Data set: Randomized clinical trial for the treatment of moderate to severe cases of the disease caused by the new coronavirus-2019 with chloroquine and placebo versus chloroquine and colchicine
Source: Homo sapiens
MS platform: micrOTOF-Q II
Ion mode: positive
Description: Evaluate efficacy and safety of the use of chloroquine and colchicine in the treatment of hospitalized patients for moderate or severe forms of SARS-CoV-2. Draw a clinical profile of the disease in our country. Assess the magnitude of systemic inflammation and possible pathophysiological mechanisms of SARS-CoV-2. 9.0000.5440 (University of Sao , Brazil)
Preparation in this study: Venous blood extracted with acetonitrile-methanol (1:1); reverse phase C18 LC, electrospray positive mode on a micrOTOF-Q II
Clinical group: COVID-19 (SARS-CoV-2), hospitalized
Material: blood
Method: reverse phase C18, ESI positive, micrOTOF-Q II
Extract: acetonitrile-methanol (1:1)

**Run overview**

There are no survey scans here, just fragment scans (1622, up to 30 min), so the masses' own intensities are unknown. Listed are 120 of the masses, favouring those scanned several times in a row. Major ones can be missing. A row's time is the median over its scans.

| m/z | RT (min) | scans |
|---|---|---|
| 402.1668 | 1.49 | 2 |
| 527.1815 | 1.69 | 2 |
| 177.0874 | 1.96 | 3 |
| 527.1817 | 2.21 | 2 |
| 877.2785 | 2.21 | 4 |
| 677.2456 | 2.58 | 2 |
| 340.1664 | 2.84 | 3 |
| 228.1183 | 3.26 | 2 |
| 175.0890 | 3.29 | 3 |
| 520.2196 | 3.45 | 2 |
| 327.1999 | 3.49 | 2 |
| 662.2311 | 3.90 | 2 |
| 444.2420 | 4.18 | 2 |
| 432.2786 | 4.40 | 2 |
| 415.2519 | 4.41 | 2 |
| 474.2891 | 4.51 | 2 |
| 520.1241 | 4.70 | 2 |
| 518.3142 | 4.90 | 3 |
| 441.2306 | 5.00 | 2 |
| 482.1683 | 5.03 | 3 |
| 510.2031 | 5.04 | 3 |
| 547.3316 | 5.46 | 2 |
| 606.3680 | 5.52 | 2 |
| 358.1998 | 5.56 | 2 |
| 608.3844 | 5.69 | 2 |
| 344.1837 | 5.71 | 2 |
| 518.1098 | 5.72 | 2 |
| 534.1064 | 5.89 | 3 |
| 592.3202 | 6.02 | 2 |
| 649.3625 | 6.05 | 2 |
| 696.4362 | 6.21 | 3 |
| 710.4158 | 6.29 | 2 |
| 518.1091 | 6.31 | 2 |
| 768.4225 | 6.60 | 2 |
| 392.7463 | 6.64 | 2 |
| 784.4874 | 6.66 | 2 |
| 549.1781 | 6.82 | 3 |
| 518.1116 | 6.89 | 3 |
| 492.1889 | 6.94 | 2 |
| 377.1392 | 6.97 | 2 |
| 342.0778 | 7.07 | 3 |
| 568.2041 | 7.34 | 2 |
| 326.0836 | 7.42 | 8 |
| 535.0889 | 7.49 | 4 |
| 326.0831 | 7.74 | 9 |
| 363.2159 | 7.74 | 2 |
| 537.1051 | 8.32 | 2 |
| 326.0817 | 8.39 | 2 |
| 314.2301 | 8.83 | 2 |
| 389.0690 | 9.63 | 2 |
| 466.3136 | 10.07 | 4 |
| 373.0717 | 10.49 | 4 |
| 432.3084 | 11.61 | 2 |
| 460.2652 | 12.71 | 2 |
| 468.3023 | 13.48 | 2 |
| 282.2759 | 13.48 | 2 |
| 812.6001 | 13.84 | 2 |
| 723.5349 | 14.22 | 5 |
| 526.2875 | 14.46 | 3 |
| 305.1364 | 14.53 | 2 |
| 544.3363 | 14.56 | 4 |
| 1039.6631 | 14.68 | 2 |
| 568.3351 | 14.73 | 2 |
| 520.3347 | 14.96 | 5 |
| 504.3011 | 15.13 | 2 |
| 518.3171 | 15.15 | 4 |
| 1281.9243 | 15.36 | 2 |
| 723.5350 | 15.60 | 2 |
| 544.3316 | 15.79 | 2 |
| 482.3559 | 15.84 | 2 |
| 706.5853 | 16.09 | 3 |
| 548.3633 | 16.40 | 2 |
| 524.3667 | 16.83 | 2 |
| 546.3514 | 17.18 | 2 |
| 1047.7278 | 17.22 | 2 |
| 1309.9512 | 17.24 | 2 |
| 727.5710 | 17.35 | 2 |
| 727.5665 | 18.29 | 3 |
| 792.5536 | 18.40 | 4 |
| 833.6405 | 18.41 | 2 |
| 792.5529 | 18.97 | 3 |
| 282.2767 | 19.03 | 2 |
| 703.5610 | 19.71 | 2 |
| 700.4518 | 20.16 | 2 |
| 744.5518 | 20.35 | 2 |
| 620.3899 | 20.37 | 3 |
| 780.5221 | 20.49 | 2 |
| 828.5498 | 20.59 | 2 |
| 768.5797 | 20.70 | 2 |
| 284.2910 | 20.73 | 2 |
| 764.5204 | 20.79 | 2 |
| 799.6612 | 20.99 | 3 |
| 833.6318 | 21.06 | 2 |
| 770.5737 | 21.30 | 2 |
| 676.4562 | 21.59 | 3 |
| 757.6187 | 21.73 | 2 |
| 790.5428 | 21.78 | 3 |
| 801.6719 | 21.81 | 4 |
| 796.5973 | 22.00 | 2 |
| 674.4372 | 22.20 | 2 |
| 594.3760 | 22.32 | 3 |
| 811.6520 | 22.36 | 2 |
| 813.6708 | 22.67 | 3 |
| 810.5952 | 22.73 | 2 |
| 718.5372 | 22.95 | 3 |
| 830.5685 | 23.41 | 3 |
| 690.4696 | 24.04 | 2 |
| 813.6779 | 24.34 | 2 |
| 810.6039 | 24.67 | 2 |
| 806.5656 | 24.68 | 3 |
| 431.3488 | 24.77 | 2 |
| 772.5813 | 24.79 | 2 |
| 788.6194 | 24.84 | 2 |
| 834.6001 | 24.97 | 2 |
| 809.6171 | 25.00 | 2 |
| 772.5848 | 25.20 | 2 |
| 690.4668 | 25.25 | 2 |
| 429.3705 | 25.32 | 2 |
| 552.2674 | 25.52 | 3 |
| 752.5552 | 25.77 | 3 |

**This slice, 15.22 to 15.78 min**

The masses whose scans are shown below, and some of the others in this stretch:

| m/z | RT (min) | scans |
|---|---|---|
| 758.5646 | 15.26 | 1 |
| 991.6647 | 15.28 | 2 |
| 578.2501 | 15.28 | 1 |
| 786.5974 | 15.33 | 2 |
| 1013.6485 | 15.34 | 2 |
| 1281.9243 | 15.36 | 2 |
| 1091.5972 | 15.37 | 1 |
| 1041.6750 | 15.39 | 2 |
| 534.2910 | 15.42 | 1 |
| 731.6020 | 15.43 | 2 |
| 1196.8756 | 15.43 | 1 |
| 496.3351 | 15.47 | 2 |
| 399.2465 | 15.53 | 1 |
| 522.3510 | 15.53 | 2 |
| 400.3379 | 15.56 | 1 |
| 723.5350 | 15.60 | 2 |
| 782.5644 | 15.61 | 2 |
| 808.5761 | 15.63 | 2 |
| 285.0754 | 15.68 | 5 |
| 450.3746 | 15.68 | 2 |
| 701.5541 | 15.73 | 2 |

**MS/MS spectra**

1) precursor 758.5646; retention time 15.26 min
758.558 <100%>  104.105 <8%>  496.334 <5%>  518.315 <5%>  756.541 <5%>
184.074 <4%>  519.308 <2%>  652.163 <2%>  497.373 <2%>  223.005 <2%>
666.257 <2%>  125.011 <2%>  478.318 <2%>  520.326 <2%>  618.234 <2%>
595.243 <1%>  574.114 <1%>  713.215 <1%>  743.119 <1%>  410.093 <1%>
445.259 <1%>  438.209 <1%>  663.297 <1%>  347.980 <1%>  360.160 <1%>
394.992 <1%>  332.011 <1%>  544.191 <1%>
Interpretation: [M+H]+ of PC 34:2, C42H80NO8P (rule-based lipid annotation). Only the total of carbons and double bonds is known.
Assigned peaks: 758.558: C42H81NO8P+ precursor; 519.308: C26H48O8P+; 497.373: C29H54O4P+; 496.334: C24H51NO7P+

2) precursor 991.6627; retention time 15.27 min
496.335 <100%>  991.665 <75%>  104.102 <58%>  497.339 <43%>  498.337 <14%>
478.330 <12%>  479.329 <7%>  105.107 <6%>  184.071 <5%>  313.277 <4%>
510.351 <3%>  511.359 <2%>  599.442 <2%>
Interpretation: The ion is C48H101N2O14P2+. Estimated probability 0.98. Likely class: Glycerophospholipids.
Assigned peaks: 991.665: C48H101N2O14P2+ precursor; 184.071: C5H15NO4P+

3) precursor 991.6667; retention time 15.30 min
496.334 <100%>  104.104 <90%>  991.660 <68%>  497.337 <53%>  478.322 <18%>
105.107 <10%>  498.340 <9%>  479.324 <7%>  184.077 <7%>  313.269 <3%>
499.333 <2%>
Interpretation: The ion is C48H101N2O14P2+. Estimated probability 0.98. Likely class: Glycerophospholipids.

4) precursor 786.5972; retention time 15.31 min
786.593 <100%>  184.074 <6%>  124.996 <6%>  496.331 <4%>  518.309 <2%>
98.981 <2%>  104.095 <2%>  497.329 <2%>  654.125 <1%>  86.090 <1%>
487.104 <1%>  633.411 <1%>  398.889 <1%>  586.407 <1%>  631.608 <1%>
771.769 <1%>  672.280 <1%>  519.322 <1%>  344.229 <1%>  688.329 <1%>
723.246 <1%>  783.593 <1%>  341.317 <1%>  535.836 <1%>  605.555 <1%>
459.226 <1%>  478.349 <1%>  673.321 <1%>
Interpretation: Lipid: PC 36:2 (C44H84NO8P, [M+H]+). Only the total of carbons and double bonds is known.
Assigned peaks: 786.593: C44H85NO8P+ precursor; 605.555: C36H78O4P+; 478.349: C28H48NO5+; 341.317: C25H41+

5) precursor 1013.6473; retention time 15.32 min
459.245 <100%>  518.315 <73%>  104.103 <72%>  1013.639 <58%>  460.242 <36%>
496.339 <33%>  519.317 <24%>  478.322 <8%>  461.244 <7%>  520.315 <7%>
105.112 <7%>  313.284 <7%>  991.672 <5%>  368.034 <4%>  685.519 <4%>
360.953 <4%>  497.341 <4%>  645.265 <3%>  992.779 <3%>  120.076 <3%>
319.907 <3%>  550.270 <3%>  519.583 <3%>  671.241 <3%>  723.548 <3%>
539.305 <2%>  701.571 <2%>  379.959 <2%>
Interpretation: The ion is C48H100N2NaO14P2+. Estimated probability 0.99. Likely class: Glycerophospholipids.

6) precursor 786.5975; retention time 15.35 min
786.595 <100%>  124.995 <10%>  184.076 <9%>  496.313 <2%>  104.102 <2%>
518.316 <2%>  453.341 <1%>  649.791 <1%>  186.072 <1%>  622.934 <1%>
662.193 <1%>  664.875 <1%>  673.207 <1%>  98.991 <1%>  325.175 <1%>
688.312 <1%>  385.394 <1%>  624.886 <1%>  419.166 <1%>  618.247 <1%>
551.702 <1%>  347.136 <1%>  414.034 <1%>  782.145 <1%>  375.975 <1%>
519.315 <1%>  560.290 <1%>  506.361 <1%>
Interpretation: Best ion formula, uncertain: C44H85NO8P+.

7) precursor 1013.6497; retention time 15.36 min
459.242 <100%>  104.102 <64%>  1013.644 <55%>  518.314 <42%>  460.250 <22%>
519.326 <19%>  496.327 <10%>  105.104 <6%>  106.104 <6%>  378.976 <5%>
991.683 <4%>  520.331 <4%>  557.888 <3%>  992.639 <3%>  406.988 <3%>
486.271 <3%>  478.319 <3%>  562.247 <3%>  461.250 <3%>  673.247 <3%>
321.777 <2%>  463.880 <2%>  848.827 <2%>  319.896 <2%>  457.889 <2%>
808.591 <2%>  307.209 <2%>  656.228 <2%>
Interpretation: The ion is C48H100N2NaO14P2+.

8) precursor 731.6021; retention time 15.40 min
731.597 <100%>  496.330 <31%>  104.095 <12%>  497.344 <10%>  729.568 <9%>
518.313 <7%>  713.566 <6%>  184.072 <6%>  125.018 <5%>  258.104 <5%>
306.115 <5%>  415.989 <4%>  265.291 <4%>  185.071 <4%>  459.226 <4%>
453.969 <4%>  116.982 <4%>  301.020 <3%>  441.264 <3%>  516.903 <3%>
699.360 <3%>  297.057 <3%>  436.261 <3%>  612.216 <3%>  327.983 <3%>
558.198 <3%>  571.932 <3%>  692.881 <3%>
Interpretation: Best ion formula, uncertain: C41H84N2O6P+. This scan alone may not settle the call.

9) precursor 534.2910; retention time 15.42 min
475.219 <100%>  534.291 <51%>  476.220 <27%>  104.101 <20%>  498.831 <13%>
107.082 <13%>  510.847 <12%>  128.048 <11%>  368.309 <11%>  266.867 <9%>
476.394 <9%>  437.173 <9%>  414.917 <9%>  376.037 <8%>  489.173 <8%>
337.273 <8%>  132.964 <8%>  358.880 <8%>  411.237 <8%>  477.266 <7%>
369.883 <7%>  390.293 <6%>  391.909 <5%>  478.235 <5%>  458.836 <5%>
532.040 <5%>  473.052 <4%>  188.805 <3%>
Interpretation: A weak lead: LPC 16:0, C24H50NO7P, [M+K]+. Another ion of the same compound would help confirm this. Estimated probability 0.57.
Assigned peaks: 534.291: C24H50KNO7P+ precursor; 478.235: C20H42KNO7P+ (C4H8 lost); 476.220: C20H40KNO7P+ (C4H10 lost); 475.219: C21H41KO7P+ (C3H9N lost); 337.273: C21H37O3+

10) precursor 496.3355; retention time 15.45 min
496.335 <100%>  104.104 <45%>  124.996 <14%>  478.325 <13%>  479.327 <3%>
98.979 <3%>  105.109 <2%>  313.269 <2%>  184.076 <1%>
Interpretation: Comes out with scan 9, and together they fit one molecule, C24H50NO7P, as [M+K]+ there and [M+H]+ here. The ion is then C24H51NO7P+.

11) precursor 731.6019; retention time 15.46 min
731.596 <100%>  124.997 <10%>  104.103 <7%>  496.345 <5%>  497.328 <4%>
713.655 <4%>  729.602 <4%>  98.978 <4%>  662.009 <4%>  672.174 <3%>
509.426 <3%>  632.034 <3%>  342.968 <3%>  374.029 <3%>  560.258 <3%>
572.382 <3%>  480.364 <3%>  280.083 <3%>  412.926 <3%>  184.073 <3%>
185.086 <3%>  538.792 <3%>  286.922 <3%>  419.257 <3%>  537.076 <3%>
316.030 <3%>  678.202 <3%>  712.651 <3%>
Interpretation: Best ion formula, uncertain: C41H84N2O6P+.

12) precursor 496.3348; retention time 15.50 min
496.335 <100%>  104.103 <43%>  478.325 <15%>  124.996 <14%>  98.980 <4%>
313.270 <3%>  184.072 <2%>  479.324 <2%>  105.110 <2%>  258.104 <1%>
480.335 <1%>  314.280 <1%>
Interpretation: Appears at about the same time as scan 9, and the two masses fit one molecule, C24H50NO7P, as [M+K]+ there and [M+H]+ here. That would make the ion C24H51NO7P+.

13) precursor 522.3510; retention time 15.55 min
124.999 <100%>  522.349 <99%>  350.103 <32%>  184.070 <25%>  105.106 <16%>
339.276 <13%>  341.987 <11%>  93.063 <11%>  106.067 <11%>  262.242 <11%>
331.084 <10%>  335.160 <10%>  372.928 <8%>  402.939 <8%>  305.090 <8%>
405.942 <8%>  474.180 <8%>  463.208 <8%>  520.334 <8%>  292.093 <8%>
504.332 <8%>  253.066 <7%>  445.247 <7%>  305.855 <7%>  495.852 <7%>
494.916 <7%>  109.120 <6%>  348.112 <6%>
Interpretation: Best ion formula, uncertain: C26H53NO7P+. This scan alone may not settle the call. Estimated probability 0.74.
Assigned peaks: 522.349: C26H53NO7P+ precursor; 335.160: C15H28O6P+; 124.999: C2H6O4P+

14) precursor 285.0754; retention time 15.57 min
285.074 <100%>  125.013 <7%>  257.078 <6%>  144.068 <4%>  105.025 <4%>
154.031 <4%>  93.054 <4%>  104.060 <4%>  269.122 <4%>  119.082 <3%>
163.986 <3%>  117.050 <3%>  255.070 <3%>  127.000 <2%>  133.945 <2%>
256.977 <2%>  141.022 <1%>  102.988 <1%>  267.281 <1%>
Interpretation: Fragments with one fitting formula: 93.054 C3H9O3+.

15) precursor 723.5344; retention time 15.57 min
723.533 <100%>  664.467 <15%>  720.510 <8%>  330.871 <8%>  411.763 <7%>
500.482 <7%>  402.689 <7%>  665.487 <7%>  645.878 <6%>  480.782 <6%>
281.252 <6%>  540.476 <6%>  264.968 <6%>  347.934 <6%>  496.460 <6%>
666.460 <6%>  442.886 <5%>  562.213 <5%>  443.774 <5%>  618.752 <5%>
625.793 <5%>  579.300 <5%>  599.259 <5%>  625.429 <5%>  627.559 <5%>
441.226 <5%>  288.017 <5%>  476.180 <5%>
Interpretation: Best ion formula, uncertain: C39H77N2NaO6P+. Another ion of the same compound would help confirm this.

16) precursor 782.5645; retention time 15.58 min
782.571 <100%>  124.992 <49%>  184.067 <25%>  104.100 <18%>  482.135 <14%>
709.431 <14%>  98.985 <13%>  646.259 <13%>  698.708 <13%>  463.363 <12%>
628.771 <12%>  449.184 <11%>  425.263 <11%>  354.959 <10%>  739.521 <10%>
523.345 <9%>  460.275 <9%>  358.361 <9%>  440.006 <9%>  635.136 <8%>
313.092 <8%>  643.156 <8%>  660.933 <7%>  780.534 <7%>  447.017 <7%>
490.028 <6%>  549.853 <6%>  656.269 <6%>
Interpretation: Best ion formula, uncertain: C44H81NO8P+. Much of the strong signal is not assigned to this ion.

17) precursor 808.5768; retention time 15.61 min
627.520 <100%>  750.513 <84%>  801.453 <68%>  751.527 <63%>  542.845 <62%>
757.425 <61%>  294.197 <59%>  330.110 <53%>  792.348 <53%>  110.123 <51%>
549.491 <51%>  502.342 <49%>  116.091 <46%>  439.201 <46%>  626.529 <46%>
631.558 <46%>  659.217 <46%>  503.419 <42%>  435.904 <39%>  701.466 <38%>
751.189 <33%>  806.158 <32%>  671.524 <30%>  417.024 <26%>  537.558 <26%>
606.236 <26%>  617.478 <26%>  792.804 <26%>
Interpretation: Best ion formula, uncertain: C44H84NNaO8P+. Another ion of the same compound would help confirm this.

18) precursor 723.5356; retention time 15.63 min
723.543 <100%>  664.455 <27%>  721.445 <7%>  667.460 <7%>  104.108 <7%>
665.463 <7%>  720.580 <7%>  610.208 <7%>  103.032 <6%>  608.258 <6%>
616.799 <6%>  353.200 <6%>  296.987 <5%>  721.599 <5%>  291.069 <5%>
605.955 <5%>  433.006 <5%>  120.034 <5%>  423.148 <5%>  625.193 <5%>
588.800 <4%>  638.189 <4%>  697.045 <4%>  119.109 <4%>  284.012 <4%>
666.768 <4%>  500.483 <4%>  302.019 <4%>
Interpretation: Best ion formula, uncertain: C39H77N2NaO6P+. Another ion of the same compound would help confirm this.

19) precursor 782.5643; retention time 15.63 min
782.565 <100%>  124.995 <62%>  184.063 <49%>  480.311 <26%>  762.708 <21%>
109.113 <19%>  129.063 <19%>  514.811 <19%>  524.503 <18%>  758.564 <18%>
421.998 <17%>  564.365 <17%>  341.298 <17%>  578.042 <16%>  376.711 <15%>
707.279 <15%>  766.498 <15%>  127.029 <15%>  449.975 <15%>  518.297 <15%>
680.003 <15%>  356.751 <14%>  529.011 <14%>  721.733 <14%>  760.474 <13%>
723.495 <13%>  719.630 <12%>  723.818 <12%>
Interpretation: Best ion formula, uncertain: C44H81NO8P+.

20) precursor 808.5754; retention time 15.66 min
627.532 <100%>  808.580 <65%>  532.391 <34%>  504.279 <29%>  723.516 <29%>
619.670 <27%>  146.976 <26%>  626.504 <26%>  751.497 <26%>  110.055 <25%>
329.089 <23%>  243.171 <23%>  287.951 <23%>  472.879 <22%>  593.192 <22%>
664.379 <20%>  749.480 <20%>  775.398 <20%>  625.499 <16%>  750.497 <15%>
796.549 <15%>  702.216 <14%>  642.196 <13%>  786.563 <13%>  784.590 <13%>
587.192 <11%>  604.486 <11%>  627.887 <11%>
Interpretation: Best ion formula, uncertain: C44H84NNaO8P+. Another ion of the same compound would help confirm this.

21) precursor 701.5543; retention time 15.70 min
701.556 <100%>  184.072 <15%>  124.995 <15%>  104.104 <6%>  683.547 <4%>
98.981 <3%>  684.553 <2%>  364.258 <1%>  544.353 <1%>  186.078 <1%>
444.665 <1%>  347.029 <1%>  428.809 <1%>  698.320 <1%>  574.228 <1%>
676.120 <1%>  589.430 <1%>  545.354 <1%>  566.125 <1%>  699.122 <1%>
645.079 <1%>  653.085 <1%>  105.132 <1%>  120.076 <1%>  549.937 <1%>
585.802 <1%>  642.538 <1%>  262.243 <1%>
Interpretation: [M+H]+ of SM 34:2;O2, C39H77N2O6P (rule-based lipid annotation). Sum composition; the individual chains are not resolved.
Assigned peaks: 701.556: C39H78N2O6P+ precursor; 683.547: C39H76N2O5P+ (H2O lost); 589.430: C31H62N2O6P+; 184.072: C5H15NO4P+

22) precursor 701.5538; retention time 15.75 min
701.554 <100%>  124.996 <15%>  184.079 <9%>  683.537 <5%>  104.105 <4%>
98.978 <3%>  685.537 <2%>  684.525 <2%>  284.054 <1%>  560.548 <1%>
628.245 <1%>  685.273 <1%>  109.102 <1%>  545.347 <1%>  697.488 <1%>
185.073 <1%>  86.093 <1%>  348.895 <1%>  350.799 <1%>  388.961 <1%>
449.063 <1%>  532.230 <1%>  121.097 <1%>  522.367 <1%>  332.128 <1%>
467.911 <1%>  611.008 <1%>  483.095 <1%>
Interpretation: The ion is C39H78N2O6P+. This scan alone may not settle the call.

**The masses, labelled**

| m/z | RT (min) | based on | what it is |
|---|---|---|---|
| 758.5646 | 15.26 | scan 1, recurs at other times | PC 34:2, C42H80NO8P [M+H]+ (perhaps background, or a peak's tail) |
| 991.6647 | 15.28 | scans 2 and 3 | C48H101N2O14P2+ |
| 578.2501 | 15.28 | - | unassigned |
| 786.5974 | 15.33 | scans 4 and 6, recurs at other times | PC 36:2, C44H84NO8P [M+H]+ (perhaps background, or a peak's tail) |
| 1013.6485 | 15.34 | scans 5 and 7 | C48H100N2NaO14P2+ |
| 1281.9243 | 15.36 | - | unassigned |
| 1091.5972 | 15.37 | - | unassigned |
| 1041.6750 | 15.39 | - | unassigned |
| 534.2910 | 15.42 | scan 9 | tentatively LPC 16:0, C24H50NO7P [M+K]+ |
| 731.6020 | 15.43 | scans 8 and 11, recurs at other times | tentatively C41H84N2O6P+ (perhaps background, or a peak's tail) |
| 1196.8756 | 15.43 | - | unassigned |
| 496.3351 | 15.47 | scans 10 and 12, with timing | probably [M+H]+ of the molecule that gives 534.2910 (tentatively LPC 16:0) |
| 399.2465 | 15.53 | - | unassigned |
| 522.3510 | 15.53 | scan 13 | tentatively C26H53NO7P+ |
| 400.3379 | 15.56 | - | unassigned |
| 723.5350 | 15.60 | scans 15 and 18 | tentatively C39H77N2NaO6P+ |
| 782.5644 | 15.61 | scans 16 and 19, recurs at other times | tentatively C44H81NO8P+ (the spectrum may be mixed) (perhaps background, or a peak's tail) |
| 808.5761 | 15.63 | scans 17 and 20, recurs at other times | tentatively C44H84NNaO8P+ (perhaps background, or a peak's tail) |
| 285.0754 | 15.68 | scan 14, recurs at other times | unassigned (perhaps background, or a peak's tail) |
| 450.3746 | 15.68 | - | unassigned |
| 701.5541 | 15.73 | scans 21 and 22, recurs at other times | SM 34:2;O2, C39H77N2O6P [M+H]+ (perhaps background, or a peak's tail) |

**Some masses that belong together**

- At 15.42 min, 2 masses probably come from one molecule, tentatively LPC 16:0 (C24H50NO7P): 534.2910 [M+K]+ and 496.3351 [M+H]+.